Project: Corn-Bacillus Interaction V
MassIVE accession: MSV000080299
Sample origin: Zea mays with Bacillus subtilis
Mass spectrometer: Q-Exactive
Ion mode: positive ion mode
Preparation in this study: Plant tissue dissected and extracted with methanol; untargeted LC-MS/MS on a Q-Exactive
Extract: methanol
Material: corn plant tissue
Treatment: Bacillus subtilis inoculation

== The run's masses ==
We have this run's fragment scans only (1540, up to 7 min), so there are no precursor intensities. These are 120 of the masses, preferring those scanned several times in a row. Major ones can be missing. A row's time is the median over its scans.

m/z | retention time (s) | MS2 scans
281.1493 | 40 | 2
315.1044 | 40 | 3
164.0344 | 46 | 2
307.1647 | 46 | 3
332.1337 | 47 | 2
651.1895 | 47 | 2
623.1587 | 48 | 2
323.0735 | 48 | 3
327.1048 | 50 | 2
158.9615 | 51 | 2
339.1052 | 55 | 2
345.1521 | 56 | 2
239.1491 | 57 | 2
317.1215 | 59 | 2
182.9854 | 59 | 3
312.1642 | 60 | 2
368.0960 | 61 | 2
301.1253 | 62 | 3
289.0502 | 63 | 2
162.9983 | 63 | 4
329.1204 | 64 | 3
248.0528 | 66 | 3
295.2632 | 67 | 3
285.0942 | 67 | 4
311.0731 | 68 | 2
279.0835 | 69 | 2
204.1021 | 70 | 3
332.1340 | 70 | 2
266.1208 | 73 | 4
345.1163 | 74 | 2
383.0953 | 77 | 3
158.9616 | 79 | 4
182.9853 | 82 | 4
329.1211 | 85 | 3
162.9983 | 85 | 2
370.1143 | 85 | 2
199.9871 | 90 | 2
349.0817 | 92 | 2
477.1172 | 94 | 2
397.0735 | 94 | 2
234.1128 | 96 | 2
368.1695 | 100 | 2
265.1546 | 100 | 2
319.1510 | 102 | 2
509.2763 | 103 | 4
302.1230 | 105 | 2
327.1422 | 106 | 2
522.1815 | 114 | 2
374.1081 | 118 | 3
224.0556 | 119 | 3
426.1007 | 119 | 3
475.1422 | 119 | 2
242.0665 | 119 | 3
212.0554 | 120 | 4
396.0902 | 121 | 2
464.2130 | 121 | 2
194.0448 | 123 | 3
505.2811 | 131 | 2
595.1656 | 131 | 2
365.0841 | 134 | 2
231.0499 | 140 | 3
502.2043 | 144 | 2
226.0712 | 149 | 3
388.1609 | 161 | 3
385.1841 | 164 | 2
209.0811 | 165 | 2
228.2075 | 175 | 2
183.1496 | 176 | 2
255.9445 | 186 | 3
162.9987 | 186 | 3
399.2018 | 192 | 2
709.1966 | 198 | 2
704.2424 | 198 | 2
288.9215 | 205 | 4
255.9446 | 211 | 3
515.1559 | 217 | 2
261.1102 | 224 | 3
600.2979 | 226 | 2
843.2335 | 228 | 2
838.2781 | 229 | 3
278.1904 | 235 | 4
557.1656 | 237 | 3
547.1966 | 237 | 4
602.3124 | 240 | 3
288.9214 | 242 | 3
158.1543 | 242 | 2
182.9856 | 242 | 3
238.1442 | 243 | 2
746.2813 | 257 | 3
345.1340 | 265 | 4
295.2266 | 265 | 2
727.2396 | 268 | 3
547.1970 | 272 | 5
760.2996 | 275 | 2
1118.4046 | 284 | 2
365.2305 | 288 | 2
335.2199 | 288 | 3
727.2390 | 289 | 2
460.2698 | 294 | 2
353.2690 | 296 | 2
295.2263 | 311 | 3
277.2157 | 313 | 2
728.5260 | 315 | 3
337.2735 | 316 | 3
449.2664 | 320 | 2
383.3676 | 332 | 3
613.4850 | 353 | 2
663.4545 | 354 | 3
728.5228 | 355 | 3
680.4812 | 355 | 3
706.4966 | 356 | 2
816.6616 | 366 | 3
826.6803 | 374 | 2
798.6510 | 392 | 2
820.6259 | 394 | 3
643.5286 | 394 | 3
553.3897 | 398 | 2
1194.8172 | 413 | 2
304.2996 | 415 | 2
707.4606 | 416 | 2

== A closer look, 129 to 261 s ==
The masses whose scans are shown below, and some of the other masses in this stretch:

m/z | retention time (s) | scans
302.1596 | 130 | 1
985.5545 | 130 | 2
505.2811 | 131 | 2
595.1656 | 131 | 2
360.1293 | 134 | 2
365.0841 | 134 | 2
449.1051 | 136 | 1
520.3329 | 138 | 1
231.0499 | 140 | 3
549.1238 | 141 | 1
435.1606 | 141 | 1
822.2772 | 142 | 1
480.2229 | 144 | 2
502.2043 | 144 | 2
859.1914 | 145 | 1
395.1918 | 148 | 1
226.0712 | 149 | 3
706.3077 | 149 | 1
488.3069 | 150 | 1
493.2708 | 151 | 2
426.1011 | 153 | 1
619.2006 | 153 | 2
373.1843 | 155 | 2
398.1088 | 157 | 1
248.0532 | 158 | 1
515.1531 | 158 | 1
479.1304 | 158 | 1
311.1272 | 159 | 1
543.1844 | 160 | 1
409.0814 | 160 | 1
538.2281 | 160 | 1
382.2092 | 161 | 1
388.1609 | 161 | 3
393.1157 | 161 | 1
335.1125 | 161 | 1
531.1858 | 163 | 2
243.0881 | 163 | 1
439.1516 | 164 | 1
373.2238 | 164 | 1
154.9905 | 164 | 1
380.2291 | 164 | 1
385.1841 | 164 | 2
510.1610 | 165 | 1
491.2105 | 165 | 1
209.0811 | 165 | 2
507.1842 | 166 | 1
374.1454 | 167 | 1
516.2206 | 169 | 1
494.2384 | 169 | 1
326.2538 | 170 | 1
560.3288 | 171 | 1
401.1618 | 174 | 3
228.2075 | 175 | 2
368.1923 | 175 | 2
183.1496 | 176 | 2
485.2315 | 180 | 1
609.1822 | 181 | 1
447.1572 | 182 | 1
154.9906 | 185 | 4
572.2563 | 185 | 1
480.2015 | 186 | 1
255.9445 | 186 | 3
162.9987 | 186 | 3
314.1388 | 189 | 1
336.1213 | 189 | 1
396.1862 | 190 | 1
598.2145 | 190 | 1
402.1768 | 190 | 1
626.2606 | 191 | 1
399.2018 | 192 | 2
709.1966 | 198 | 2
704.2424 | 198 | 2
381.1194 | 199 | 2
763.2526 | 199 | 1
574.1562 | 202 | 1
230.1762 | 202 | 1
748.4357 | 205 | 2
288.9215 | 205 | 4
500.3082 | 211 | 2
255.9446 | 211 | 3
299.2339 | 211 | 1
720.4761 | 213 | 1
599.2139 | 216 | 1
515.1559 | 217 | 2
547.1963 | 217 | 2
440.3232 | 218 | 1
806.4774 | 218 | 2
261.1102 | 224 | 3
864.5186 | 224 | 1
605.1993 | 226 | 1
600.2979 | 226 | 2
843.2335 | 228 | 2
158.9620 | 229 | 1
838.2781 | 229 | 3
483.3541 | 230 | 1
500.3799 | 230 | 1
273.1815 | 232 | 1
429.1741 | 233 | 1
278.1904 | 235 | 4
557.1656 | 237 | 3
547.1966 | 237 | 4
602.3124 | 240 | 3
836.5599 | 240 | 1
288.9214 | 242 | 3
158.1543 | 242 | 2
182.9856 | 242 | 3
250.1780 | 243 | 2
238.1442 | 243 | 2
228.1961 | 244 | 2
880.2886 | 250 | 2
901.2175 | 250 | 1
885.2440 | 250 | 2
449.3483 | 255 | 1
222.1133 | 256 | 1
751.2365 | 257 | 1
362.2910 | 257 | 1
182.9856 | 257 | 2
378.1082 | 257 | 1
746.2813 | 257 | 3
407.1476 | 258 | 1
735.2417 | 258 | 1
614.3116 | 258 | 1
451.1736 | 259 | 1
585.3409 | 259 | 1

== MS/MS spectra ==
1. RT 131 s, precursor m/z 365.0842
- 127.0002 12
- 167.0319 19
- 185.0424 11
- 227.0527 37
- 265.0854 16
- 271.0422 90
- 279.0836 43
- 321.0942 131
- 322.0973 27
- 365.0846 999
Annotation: Tentatively O=C(O)CC(=O)OCC1OC(Oc2ccccc2)C(O)C(O)C1O or a related isomer (C15H18O9, [M+Na]+).
Peaks: m/z 365.0846 C15H18NaO9+ (precursor); m/z 321.0942 C14H18NaO7+ (loss of CO2); m/z 279.0836 C12H16NaO6+ (loss of C3H2O3); m/z 271.0422 C9H12NaO8+ (loss of C6H6O); m/z 227.0527 C8H12NaO6+ (loss of C7H6O3); m/z 185.0424 C6H10NaO5+ (loss of C9H8O4); m/z 167.0319 C6H8NaO4+ (loss of C9H10O5); m/z 127.0002 C3H4NaO4+

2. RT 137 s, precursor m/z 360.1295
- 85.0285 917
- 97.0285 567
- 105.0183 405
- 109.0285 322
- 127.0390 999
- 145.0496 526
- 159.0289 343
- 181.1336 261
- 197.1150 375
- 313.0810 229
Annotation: Appears at about the same time as scan 1, and the two masses fit one molecule, C15H18O9, as [M+Na]+ there and [M+NH4]+ here. Likely O=C(O)CC(=O)OCC1OC(Oc2ccccc2)C(O)C(O)C1O or a close isomer (C15H18O9, [M+NH4]+).
Peaks: m/z 159.0289 C6H7O5+; m/z 145.0496 C6H9O4+; m/z 127.0390 C6H7O3+; m/z 109.0285 C6H5O2+; m/z 105.0183 C3H5O4+; m/z 97.0285 C5H5O2+; m/z 85.0285 C4H5O2+

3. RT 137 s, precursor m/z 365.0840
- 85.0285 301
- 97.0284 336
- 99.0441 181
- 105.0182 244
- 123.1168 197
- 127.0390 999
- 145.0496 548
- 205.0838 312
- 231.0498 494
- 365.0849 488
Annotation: Appears at about the same time as scan 2, and together they fit one molecule, C15H18O9, as [M+NH4]+ there and [M+Na]+ here. So this ion is probably C15H18NaO9+.
Possible structures for C15H18O9 [M+Na]+ (probability): O=C(O)CC(=O)OCC1OC(Oc2ccccc2)C(O)C(O)C1O 0.33; something else 0.67
Peaks: m/z 365.0849 C15H18NaO9+ (precursor); m/z 231.0498 C9H11O7+ (loss of C6H7NaO2); m/z 205.0838 C10H14NaO3+ (loss of C5H4O6); m/z 145.0496 C6H9O4+; m/z 127.0390 C6H7O3+; m/z 123.1168 C9H15+; m/z 105.0182 C3H5O4+; m/z 99.0441 C5H7O2+; m/z 97.0284 C5H5O2+; m/z 85.0285 C4H5O2+

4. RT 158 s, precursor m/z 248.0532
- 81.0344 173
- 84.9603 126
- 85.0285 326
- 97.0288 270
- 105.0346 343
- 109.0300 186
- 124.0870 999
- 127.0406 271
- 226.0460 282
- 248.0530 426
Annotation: Composition C10H11NNaO5+; not identified further. This ion alone may not settle the call.

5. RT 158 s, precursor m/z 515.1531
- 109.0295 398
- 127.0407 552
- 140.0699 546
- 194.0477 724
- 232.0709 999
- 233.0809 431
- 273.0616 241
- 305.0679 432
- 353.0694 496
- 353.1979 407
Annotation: No confident formula. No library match.

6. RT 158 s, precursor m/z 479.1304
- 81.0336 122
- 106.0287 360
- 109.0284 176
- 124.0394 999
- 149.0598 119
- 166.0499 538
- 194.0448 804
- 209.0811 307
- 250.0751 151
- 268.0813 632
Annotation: Low-mass fragments fit 124.0394 C6H6NO2+, 109.0284 C6H5O2+, 81.0336 C5H5O+. Formula candidates: C22H27N2O6S2+, score 0.08. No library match.

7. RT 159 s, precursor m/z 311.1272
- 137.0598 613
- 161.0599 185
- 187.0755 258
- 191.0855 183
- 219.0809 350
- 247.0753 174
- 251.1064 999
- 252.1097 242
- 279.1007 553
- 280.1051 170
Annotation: Best ion formula, uncertain: C19H19O4+. This scan alone may not settle the call.
Peaks: m/z 279.1007 C18H15O3+ (loss of CH4O); m/z 251.1064 C17H15O2+ (loss of C2H4O2); m/z 247.0753 C17H11O2+; m/z 219.0809 C16H11O+ (loss of C3H8O3); m/z 191.0855 C15H11+ (loss of C4H8O4); m/z 187.0755 C12H11O2+ (loss of C7H8O2); m/z 161.0599 C10H9O2+ (loss of C9H10O2); m/z 137.0598 C8H9O2+ (loss of C11H10O2)

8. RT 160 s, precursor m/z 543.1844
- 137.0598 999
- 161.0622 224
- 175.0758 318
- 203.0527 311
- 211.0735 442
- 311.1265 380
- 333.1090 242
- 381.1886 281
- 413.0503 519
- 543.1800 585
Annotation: No confident formula. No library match.

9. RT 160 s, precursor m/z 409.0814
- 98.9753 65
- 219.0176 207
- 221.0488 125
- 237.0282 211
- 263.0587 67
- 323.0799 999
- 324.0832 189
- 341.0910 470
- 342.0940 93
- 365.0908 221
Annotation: Precursor loses CO2 to 365.0908, C3H2O3 to 323.0799. Formula candidates: C15H23O9P2+, score 0.39. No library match.

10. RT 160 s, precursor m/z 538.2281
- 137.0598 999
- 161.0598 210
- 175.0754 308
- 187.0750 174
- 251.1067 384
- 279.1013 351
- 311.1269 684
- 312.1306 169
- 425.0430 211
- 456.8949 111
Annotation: Formula C26H32O11, ion [M+NH4]+. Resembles Dehydrodiconiferyl alcohol 4-O-beta-D-glucopyranoside (COc1cc(C2Oc3c(OC)cc(C=CCO)cc3C2CO)ccc1OC1OC(CO)C(O)C(O)C1O) but not peak for peak; possibly an isomer.
Peaks: m/z 311.1269 C19H19O4+; m/z 279.1013 C18H15O3+; m/z 251.1067 C17H15O2+; m/z 187.0750 C12H11O2+; m/z 175.0754 C11H11O2+; m/z 161.0598 C10H9O2+; m/z 137.0598 C8H9O2+

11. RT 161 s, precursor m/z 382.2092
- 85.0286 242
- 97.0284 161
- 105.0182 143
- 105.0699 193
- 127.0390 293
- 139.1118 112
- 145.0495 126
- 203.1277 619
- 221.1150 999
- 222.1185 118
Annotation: Low-mass fragments fit 139.1118 C9H15O+, 127.0390 C6H7O3+, 105.0699 C8H9+, 105.0182 C3H5O4+, 97.0284 C5H5O2+, 85.0286 C4H5O2+. No confident formula. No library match.

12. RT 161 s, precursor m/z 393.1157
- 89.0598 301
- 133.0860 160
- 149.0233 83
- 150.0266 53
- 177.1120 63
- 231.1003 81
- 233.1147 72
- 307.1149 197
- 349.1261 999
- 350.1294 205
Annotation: Precursor loses CO2 to 349.1261, C3H2O3 to 307.1149. Low-mass fragments fit 133.0860 C6H13O3+, 89.0598 C4H9O2+. Possible markers: 133.0860 (polyethylene glycol unit), 89.0598 (polyethylene glycol unit). Formula candidates: C17H22NaO9+, score 0.24. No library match.

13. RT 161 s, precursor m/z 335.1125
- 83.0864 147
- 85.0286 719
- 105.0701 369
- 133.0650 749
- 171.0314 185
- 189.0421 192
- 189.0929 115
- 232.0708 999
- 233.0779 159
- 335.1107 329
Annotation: Best ion formula, uncertain: C17H19O7+. This ion alone may not settle the call.
Peaks: m/z 335.1107 C17H19O7+ (precursor); m/z 133.0650 C9H9O+; m/z 105.0701 C8H9+; m/z 85.0286 C4H5O2+; m/z 83.0864 C6H11+

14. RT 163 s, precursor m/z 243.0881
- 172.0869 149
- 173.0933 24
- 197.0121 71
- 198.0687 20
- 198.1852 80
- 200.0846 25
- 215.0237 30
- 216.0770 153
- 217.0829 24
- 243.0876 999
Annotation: lumichrome, Cc1cc2nc3[nH]c(=O)[nH]c(=O)c3nc2cc1C or a close isomer (C12H10N4O2, [M+H]+).

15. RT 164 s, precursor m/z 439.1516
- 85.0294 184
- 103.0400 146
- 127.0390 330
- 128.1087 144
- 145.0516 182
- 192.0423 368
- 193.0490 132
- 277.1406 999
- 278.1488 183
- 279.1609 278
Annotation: Low-mass fragments fit 127.0390 C6H7O3+. No confident formula. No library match.

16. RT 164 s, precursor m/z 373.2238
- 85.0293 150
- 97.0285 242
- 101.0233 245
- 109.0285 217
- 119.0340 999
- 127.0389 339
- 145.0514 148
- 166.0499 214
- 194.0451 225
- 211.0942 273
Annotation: Ion C19H33O7+, likely [M+H]+ of C19H32O7; structure open. This scan alone may not settle the call.
Peaks: m/z 127.0389 C6H7O3+; m/z 119.0340 C4H7O4+; m/z 109.0285 C6H5O2+; m/z 101.0233 C4H5O3+; m/z 97.0285 C5H5O2+; m/z 85.0293 C4H5O2+

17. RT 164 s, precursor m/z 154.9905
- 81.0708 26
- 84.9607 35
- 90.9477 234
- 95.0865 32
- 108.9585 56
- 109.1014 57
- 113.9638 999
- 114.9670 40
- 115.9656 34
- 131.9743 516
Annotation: Probably not a sample metabolite as such: iron adduct ion, FeC4H7N2O+.

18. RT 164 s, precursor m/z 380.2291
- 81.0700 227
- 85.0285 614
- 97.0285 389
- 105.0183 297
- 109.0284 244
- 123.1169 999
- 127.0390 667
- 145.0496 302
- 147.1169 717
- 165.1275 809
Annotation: Ion C17H34NO8+, likely [M+NH4]+ of C17H30O8; structure open. This ion alone may not settle the call.
Peaks: m/z 165.1275 C11H17O+; m/z 147.1169 C11H15+; m/z 145.0496 C6H9O4+; m/z 127.0390 C6H7O3+; m/z 123.1169 C9H15+; m/z 109.0284 C6H5O2+; m/z 105.0183 C3H5O4+; m/z 97.0285 C5H5O2+; m/z 85.0285 C4H5O2+; m/z 81.0700 C6H9+

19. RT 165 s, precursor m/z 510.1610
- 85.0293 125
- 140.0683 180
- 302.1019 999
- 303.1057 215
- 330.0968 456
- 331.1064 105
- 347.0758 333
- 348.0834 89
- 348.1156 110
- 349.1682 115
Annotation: Ion C23H28NO12+, likely [M+H]+ of C23H27NO12; structure open.
Peaks: m/z 347.0758 C17H15O8+ (loss of C6H13NO4); m/z 331.1064 C17H17NO6+•; m/z 330.0968 C17H16NO6+ (loss of C6H12O6); m/z 302.1019 C16H16NO5+; m/z 85.0293 C4H5O2+

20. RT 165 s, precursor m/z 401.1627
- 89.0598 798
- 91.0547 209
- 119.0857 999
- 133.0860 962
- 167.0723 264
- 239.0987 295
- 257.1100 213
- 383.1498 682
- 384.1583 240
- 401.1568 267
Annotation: Low-mass fragments fit 133.0860 C6H13O3+, 119.0857 C9H11+, 91.0547 C7H7+, 89.0598 C4H9O2+. Possible markers: 133.0860 (polyethylene glycol unit), 91.0547 (benzyl or tropylium), 89.0598 (polyethylene glycol unit). No confident formula. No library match.

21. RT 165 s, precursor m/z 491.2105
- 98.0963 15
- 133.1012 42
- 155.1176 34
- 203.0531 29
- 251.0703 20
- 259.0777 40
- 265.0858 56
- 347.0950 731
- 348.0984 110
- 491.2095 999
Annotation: Tentatively Nonioside C, CCCCCCCC(=O)OC1OC(COC2OC(CO)C(O)C(O)C2O)C(O)C(O)C1O or a related isomer (C20H36O12, [M+Na]+). Likely class: Fatty Acyls.
Peaks: m/z 491.2095 C20H36NaO12+ (precursor); m/z 347.0950 C12H20NaO10+ (loss of C8H16O2); m/z 265.0858 C17H13O3+; m/z 259.0777 C9H16NaO7+; m/z 133.1012 C10H13+

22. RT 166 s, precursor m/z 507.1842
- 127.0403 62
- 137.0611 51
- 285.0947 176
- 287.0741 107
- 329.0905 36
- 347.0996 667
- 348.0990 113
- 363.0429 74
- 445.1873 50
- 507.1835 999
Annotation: Elutes with scan 21, and together they fit one molecule, C20H36O12, as [M+Na]+ there and [M+K]+ here. So this ion is probably C20H36KO12+.

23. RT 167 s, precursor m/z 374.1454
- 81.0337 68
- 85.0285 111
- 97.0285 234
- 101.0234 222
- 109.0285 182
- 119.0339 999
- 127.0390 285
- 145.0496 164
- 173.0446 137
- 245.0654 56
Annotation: Ion C16H24NO9+, likely [M+NH4]+ of C16H20O9; structure open.
Possible structures for C16H20O9 [M+NH4]+ (probability): COC(=O)CC(=O)OCC1OC(Oc2ccccc2)C(O)C(O)C1O (in silico) 0.16; something else 0.84
Peaks: m/z 245.0654 C10H13O7+ (loss of C6H11NO2); m/z 173.0446 C7H9O5+; m/z 145.0496 C6H9O4+; m/z 127.0390 C6H7O3+; m/z 119.0339 C4H7O4+; m/z 109.0285 C6H5O2+; m/z 101.0234 C4H5O3+; m/z 97.0285 C5H5O2+; m/z 85.0285 C4H5O2+; m/z 81.0337 C5H5O+

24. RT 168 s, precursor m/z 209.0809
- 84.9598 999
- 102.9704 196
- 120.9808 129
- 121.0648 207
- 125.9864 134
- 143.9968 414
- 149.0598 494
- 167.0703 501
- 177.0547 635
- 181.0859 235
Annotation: Composition C11H13O4+; not identified further.
Possible structures for C11H12O4 [M+H]+ (probability): Sinapaldehyde, COc1cc(C=CC=O)cc(OC)c1O 0.08; Methyl ferulate, COC(=O)C=Cc1ccc(O)c(OC)c1 0.08; something else 0.84
Peaks: m/z 181.0859 C10H13O3+ (loss of CO); m/z 177.0547 C10H9O3+ (loss of CH4O); m/z 167.0703 C9H11O3+ (loss of C2H2O); m/z 149.0598 C9H9O2+ (loss of C2H4O2); m/z 121.0648 C8H9O+ (loss of C3H4O3)

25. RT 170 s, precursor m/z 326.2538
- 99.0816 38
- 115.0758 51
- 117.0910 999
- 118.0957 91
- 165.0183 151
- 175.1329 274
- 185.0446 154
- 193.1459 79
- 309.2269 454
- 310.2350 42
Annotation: Tentatively PPG (5), CC(O)COC(C)COC(C)COC(C)COC(C)CO or a related isomer (C15H32O6, [M+NH4]+). Likely class: Organooxygen compounds.
Possible structures for C15H32O6 [M+NH4]+ (probability): PPG (5), CC(O)COC(C)COC(C)COC(C)COC(C)CO 0.32; OCCCOCCCOCCCOCCCOCCCO 0.22; CC(O)COCC(C)OCC(C)OCC(C)OCC(C)O (in silico) 0.06; CC(O)COC(C)COCC(C)OCC(C)OCC(C)O 0.04; CC(O)COCC(C)OC(C)COCC(C)OC(C)CO 0.03; something else 0.33
Peaks: m/z 309.2269 C15H33O6+ (loss of NH3); m/z 175.1329 C9H19O3+; m/z 117.0910 C6H13O2+; m/z 115.0758 C6H11O2+

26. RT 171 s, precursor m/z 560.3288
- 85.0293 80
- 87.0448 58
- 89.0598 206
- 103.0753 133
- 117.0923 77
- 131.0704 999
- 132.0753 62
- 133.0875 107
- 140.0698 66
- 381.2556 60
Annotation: Low-mass fragments fit 131.0704 C6H11O3+, 103.0753 C5H11O2+, 89.0598 C4H9O2+, 87.0448 C4H7O2+. Possible markers: 89.0598 (polyethylene glycol unit). No confident formula. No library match.

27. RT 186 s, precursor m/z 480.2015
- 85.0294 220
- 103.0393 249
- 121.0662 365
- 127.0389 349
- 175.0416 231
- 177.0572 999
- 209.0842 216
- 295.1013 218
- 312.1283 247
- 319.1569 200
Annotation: Ion C27H30NO7+, likely [M+H]+ of C27H29NO7; structure open. This scan alone may not settle the call.
Possible structures for C27H29NO7 [M+H]+ (probability): COc1cc(C=CC(=O)NCCc2ccc(O)cc2)ccc1OC(CO)C(O)c1ccc(O)cc1 (in silico) 0.13; something else 0.87
Peaks: m/z 319.1569 C21H21NO2+•; m/z 209.0842 C14H11NO+•; m/z 177.0572 C13H7N+•; m/z 127.0389 C6H7O3+; m/z 103.0393 C4H7O3+; m/z 85.0294 C4H5O2+

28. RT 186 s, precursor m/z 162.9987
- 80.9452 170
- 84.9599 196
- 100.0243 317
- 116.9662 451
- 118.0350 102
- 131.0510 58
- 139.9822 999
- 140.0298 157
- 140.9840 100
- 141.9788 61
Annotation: Likely inorganic or metal-containing ion. This scan alone may not settle the call.

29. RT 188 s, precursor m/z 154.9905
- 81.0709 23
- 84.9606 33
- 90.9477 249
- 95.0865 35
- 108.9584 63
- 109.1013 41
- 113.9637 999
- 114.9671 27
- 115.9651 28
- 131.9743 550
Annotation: Probably not a sample metabolite as such: iron adduct ion, FeC4H7N2O+.

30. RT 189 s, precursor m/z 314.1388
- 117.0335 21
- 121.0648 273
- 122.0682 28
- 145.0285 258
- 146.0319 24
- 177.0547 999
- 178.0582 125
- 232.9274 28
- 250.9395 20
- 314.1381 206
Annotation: Neutral formula C18H19NO4 ([M+H]+); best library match feruloyltyramine, SMILES COc1cc(C=CC(=O)NCCc2ccc(O)cc2)ccc1O. Stereochemistry is not determined. (Benzenoids > Phenols).
Peaks: m/z 314.1381 C18H20NO4+ (precursor); m/z 177.0547 C10H9O3+ feruloyl acylium; m/z 145.0285 C9H5O2+ (loss of C9H15NO2); m/z 121.0648 C8H9O+ (piece *CCc1ccc(O)cc1); m/z 117.0335 C8H5O+ (loss of C10H15NO3)

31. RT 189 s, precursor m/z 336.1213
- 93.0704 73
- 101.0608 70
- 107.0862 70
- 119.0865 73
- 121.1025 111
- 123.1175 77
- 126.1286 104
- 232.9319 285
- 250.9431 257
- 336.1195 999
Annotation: Elutes with scan 30, and the two masses fit one molecule, C18H19NO4, as [M+H]+ there and [M+Na]+ here. The ion is then C18H19NNaO4+.

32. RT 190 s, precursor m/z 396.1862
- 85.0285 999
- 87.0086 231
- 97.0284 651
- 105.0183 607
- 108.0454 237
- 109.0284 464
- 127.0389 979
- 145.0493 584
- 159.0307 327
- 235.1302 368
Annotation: Best ion formula, uncertain: C16H30NO10+.
Peaks: m/z 159.0307 C9H5NO2+•; m/z 145.0493 C6H9O4+; m/z 127.0389 C6H7O3+; m/z 109.0284 C6H5O2+; m/z 105.0183 C3H5O4+; m/z 97.0284 C5H5O2+; m/z 87.0086 C3H3O3+; m/z 85.0285 C4H5O2+

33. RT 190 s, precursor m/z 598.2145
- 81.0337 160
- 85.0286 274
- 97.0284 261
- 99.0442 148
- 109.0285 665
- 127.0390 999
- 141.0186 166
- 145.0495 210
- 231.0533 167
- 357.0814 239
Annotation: Low-mass fragments fit 141.0186 C6H5O4+, 127.0390 C6H7O3+, 109.0285 C6H5O2+, 99.0442 C5H7O2+, 97.0284 C5H5O2+, 85.0286 C4H5O2+, 81.0337 C5H5O+. No confident formula. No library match.

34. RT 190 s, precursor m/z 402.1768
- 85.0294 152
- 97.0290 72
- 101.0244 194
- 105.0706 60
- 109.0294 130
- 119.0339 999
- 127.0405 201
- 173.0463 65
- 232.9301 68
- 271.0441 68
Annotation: Ion C18H28NO9+, likely [M+NH4]+ of C18H24O9; structure open. This scan alone may not settle the call.
Peaks: m/z 271.0441 C11H11O8+ (loss of C7H17NO); m/z 119.0339 C4H7O4+; m/z 109.0294 C6H5O2+; m/z 105.0706 C8H9+; m/z 101.0244 C4H5O3+; m/z 97.0290 C5H5O2+; m/z 85.0294 C4H5O2+

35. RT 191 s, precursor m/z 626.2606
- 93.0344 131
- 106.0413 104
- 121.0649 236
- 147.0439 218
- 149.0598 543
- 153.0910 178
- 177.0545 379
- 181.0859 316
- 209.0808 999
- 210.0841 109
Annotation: Best ion formula, uncertain: C33H40NO11+.
Peaks: m/z 209.0808 C11H13O4+; m/z 181.0859 C10H13O3+; m/z 177.0545 C10H9O3+; m/z 153.0910 C9H13O2+; m/z 149.0598 C9H9O2+; m/z 147.0439 C9H7O2+; m/z 121.0649 C8H9O+; m/z 106.0413 C7H6O+•; m/z 93.0344 C6H5O+

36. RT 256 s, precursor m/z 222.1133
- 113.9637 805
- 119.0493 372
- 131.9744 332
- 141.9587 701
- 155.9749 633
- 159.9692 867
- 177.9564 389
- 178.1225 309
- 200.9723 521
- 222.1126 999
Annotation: Best ion formula, uncertain: C12H16NO3+. This scan alone may not settle the call. Some main peaks are unassigned, so the spectrum may be mixed.

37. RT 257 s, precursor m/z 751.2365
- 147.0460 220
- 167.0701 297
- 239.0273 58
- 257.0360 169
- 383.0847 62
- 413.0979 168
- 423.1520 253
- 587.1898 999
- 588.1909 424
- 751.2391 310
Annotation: Best ion formula, uncertain: C40H40NaO13+.
Possible structures for C40H40O13 [M+Na]+ (probability): COc1cc(C2OC(c3cc(OC)c(O)c(OC)c3)C(COC(=O)C=Cc3ccc(O)cc3)C2COC(=O)C=Cc2ccc(O)cc2)cc(OC)c1O 0.34; COc1cc(C2OC(c3cc(OC)c(O)c(OC)c3)C(COC(=O)C=Cc3ccc(O)cc3)C2COC(=O)C=Cc2ccc(O)cc2)cc(CO)c1O 0.08; something else 0.58
Peaks: m/z 751.2391 C40H40NaO13+ (precursor); m/z 167.0701 C9H11O3+

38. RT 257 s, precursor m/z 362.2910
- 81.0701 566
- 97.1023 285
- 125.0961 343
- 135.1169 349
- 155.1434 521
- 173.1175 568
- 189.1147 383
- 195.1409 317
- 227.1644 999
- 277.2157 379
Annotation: Composition C19H40NO5+; not identified further. This scan alone may not settle the call.

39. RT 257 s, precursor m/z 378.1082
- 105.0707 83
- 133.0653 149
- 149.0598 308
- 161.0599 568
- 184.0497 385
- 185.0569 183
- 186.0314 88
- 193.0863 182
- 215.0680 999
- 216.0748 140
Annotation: Formula candidates: C11H26NO9P2+, score 0.58. Assuming C11H26NO9P2+: assigned product ions: 215.0680 C6H16O6P+, 193.0863 C11H13O3+, 186.0314 C7H9NO3P+, 185.0569 C5H14O5P+, 161.0599 C10H9O2+, 149.0598 C9H9O2+, 133.0653 C9H9O+, 105.0707 C8H9+. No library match.

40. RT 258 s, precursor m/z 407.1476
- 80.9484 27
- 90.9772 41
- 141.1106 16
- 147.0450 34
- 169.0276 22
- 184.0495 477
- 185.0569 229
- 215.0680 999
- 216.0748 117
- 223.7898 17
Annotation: No confident formula. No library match.

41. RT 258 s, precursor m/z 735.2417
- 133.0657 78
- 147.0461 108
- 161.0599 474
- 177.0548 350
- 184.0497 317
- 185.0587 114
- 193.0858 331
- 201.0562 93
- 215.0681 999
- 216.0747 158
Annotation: Best ion formula, uncertain: C40H40NaO12+.
Peaks: m/z 215.0681 C11H12NaO3+; m/z 193.0858 C11H13O3+; m/z 184.0497 C10H9NaO2+•; m/z 177.0548 C10H9O3+; m/z 161.0599 C10H9O2+; m/z 133.0657 C9H9O+

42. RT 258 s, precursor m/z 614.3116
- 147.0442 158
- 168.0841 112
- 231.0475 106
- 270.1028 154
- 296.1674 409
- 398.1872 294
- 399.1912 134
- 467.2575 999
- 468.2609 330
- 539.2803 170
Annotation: Ion C29H48N3O9S+, likely [M+H]+ of C29H47N3O9S; structure open. Likely class: Carboxylic acids and derivatives. This ion alone may not settle the call.
Peaks: m/z 539.2803 C27H43N2O7S+ (loss of C2H5NO2); m/z 467.2575 C24H39N2O5S+ (loss of C5H9NO4); m/z 398.1872 C19H30N2O5S+•; m/z 296.1674 C16H26NO2S+; m/z 270.1028 C18H12N3+; m/z 231.0475 C13H11O2S+; m/z 168.0841 C9H14NS+; m/z 147.0442 C9H7O2+

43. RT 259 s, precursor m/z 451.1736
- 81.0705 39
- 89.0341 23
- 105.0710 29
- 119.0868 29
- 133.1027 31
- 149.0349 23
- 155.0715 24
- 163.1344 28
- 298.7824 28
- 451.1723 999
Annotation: Best ion formula, uncertain: C24H28NaO7+. This scan alone may not settle the call.

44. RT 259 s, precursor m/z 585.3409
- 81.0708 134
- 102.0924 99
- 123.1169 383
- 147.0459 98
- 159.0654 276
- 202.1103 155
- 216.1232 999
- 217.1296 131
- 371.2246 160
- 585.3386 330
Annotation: Best ion formula, uncertain: C29H49N2O10+.
Peaks: m/z 585.3386 C29H49N2O10+ (precursor); m/z 216.1232 C10H18NO4+; m/z 202.1103 C12H14N2O+•; m/z 159.0654 C7H11O4+; m/z 123.1169 C9H15+; m/z 81.0708 C6H9+

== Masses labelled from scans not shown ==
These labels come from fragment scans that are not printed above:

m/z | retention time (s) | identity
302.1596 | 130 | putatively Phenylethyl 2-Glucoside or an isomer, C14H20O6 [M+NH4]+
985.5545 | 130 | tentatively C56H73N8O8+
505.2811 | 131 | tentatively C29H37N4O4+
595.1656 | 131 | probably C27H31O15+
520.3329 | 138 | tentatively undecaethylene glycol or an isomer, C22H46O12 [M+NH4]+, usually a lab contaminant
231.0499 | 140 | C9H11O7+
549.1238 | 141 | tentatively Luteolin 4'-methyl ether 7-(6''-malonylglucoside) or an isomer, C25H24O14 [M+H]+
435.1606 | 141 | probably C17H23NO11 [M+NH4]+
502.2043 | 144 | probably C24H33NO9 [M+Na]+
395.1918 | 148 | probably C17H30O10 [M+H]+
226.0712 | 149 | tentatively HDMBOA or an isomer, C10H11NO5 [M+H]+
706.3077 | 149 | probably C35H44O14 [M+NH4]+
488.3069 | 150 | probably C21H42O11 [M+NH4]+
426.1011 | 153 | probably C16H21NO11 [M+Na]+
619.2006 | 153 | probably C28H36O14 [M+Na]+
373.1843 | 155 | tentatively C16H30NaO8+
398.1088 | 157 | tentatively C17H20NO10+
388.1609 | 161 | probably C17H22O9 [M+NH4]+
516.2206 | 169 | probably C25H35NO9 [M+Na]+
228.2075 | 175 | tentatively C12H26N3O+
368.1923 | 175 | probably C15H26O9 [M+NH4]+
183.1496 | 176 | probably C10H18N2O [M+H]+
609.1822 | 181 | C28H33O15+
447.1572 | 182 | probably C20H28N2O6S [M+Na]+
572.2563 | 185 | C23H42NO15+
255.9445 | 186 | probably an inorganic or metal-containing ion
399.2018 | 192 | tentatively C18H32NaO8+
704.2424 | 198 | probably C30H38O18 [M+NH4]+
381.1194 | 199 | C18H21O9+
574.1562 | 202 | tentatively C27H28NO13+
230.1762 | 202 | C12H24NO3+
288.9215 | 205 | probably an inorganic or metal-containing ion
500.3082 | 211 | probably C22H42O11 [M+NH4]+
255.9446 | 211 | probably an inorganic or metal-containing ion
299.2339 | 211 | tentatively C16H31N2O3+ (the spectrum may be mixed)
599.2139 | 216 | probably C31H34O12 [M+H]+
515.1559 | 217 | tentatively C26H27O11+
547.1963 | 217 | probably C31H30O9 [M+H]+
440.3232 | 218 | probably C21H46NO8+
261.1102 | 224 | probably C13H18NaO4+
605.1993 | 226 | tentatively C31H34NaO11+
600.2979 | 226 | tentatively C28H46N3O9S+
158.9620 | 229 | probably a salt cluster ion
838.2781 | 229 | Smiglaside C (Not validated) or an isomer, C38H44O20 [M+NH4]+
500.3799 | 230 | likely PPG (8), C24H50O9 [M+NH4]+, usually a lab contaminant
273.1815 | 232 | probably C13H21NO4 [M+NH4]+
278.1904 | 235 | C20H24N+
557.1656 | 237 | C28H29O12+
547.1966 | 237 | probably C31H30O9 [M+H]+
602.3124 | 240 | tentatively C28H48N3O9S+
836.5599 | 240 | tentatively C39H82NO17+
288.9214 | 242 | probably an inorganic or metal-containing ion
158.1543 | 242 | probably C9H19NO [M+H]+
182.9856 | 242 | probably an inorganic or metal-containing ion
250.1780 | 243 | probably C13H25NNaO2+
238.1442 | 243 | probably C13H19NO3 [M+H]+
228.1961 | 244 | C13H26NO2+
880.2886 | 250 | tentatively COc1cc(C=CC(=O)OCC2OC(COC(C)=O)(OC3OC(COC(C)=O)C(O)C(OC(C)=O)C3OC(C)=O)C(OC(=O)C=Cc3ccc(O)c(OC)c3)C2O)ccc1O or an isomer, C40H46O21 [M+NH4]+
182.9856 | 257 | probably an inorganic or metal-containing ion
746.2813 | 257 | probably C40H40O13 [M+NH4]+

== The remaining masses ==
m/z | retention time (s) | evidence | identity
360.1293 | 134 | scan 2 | likely O=C(O)CC(=O)OCC1OC(Oc2ccccc2)C(O)C(O)C1O or an isomer, C15H18O9 [M+NH4]+
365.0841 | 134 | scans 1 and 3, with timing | probably [M+Na]+ of the molecule that gives 360.1293 (likely O=C(O)CC(=O)OCC1OC(Oc2ccccc2)C(O)C(O)C1O or an isomer)
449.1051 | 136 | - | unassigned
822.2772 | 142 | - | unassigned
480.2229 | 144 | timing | probably [M+H]+ of the molecule that gives 502.2043 (C24H33NO9)
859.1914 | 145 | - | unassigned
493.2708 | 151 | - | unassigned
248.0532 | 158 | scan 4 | probably C10H11NNaO5+
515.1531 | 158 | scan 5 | unassigned
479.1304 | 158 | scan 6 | unassigned
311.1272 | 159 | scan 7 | tentatively C19H19O4+
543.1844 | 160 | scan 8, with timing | probably [M+Na]+ of the molecule that gives 538.2281 (C26H32O11)
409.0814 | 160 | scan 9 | unassigned
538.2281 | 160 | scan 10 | tentatively Dehydrodiconiferyl alcohol 4-O-beta-D-glucopyranoside or an isomer, C26H32O11 [M+NH4]+
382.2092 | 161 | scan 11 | unassigned
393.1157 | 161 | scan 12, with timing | probably [M+Na]+ of the molecule that gives 388.1609 (C17H22O9)
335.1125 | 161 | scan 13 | tentatively C17H19O7+
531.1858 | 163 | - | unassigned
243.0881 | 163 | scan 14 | likely lumichrome or an isomer, C12H10N4O2 [M+H]+
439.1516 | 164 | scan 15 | unassigned
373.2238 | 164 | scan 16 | probably C19H32O7 [M+H]+
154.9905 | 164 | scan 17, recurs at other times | probably an iron adduct ion (perhaps background, or a peak's tail)
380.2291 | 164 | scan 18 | probably C17H30O8 [M+NH4]+
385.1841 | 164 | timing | probably [M+Na]+ of the molecule that gives 380.2291 (C17H30O8)
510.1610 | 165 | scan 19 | probably C23H27NO12 [M+H]+
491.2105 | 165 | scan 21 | tentatively Nonioside C or an isomer, C20H36O12 [M+Na]+
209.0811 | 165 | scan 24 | C11H13O4+
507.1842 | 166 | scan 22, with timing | probably [M+K]+ of the molecule that gives 491.2105 (tentatively Nonioside C or an isomer)
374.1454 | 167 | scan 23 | probably C16H20O9 [M+NH4]+
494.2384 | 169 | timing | probably [M+H]+ of the molecule that gives 516.2206 (C25H35NO9)
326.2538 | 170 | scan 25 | tentatively PPG (5) or an isomer, C15H32O6 [M+NH4]+, usually a lab contaminant
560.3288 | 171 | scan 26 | unassigned
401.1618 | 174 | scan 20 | unassigned
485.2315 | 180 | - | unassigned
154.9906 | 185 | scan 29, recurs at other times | probably an iron adduct ion (perhaps background, or a peak's tail)
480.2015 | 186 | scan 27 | probably C27H29NO7 [M+H]+
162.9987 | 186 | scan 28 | probably an inorganic or metal-containing ion
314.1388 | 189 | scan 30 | putatively feruloyltyramine, C18H19NO4 [M+H]+
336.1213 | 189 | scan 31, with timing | probably [M+Na]+ of the molecule that gives 314.1388 (putatively feruloyltyramine)
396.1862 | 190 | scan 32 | tentatively C16H30NO10+
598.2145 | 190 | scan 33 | unassigned
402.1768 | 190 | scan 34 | probably C18H24O9 [M+NH4]+
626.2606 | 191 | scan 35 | tentatively C33H40NO11+
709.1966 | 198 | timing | probably [M+Na]+ of the molecule that gives 704.2424 (C30H38O18)
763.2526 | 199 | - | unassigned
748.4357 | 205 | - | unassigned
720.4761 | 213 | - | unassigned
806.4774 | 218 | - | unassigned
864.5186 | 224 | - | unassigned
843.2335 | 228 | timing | probably [M+Na]+ of the molecule that gives 838.2781 (Smiglaside C (Not validated) or an isomer)
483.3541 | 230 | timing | probably [M+H]+ of the molecule that gives 500.3799 (likely PPG (8)), usually a lab contaminant
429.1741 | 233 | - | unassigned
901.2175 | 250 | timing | probably [M+K]+ of the molecule that gives 880.2886 (C40H46O21)
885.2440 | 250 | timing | probably [M+Na]+ of the molecule that gives 880.2886 (C40H46O21)
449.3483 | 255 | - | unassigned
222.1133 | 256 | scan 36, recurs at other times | tentatively C12H16NO3+ (the spectrum may be mixed) (perhaps background, or a peak's tail)
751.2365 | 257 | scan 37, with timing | probably [M+Na]+ of the molecule that gives 746.2813 (C40H40O13)
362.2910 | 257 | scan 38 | probably C19H40NO5+
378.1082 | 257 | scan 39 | unassigned
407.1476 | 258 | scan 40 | unassigned
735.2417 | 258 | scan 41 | tentatively C40H40NaO12+
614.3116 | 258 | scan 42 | probably C29H47N3O9S [M+H]+
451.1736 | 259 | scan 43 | tentatively C24H28NaO7+
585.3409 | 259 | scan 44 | tentatively C29H49N2O10+

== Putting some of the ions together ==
- At 134 s, 2 masses probably come from one molecule, likely O=C(O)CC(=O)OCC1OC(Oc2ccccc2)C(O)C(O)C1O or an isomer (C15H18O9): 360.1293 [M+NH4]+ and 365.0841 [M+Na]+.
- At 144 s, 2 masses probably come from one molecule, C24H33NO9: 502.2043 [M+Na]+ and 480.2229 [M+H]+.
- At 160 s, 2 masses probably come from one molecule, tentatively Dehydrodiconiferyl alcohol 4-O-beta-D-glucopyranoside or an isomer (C26H32O11): 538.2281 [M+NH4]+ and 543.1844 [M+Na]+.
- At 161 s, 2 masses probably come from one molecule, C17H22O9: 388.1609 [M+NH4]+ and 393.1157 [M+Na]+.
- At 164 s, 2 masses probably come from one molecule, C17H30O8: 380.2291 [M+NH4]+ and 385.1841 [M+Na]+.
- At 165 s, 2 masses probably come from one molecule, tentatively Nonioside C or an isomer (C20H36O12): 491.2105 [M+Na]+ and 507.1842 [M+K]+.
- At 169 s, 2 masses probably come from one molecule, C25H35NO9: 516.2206 [M+Na]+ and 494.2384 [M+H]+.
- At 189 s, 2 masses probably come from one molecule, putatively feruloyltyramine (C18H19NO4): 314.1388 [M+H]+ and 336.1213 [M+Na]+.
- At 198 s, 2 masses probably come from one molecule, C30H38O18: 704.2424 [M+NH4]+ and 709.1966 [M+Na]+.
- At 229 s, 2 masses probably come from one molecule, Smiglaside C (Not validated) or an isomer (C38H44O20): 838.2781 [M+NH4]+ and 843.2335 [M+Na]+.
- At 230 s, 2 masses probably come from one molecule, likely PPG (8) (C24H50O9), usually a lab contaminant: 500.3799 [M+NH4]+ and 483.3541 [M+H]+.
- At 250 s, 3 masses probably come from one molecule, tentatively COc1cc(C=CC(=O)OCC2OC(COC(C)=O)(OC3OC(COC(C)=O)C(O)C(OC(C)=O)C3OC(C)=O)C(OC(=O)C=Cc3ccc(O)c(OC)c3)C2O)ccc1O or an isomer (C40H46O21): 880.2886 [M+NH4]+, 885.2440 [M+Na]+ and 901.2175 [M+K]+.
- At 257 s, 2 masses probably come from one molecule, C40H40O13: 746.2813 [M+NH4]+ and 751.2365 [M+Na]+.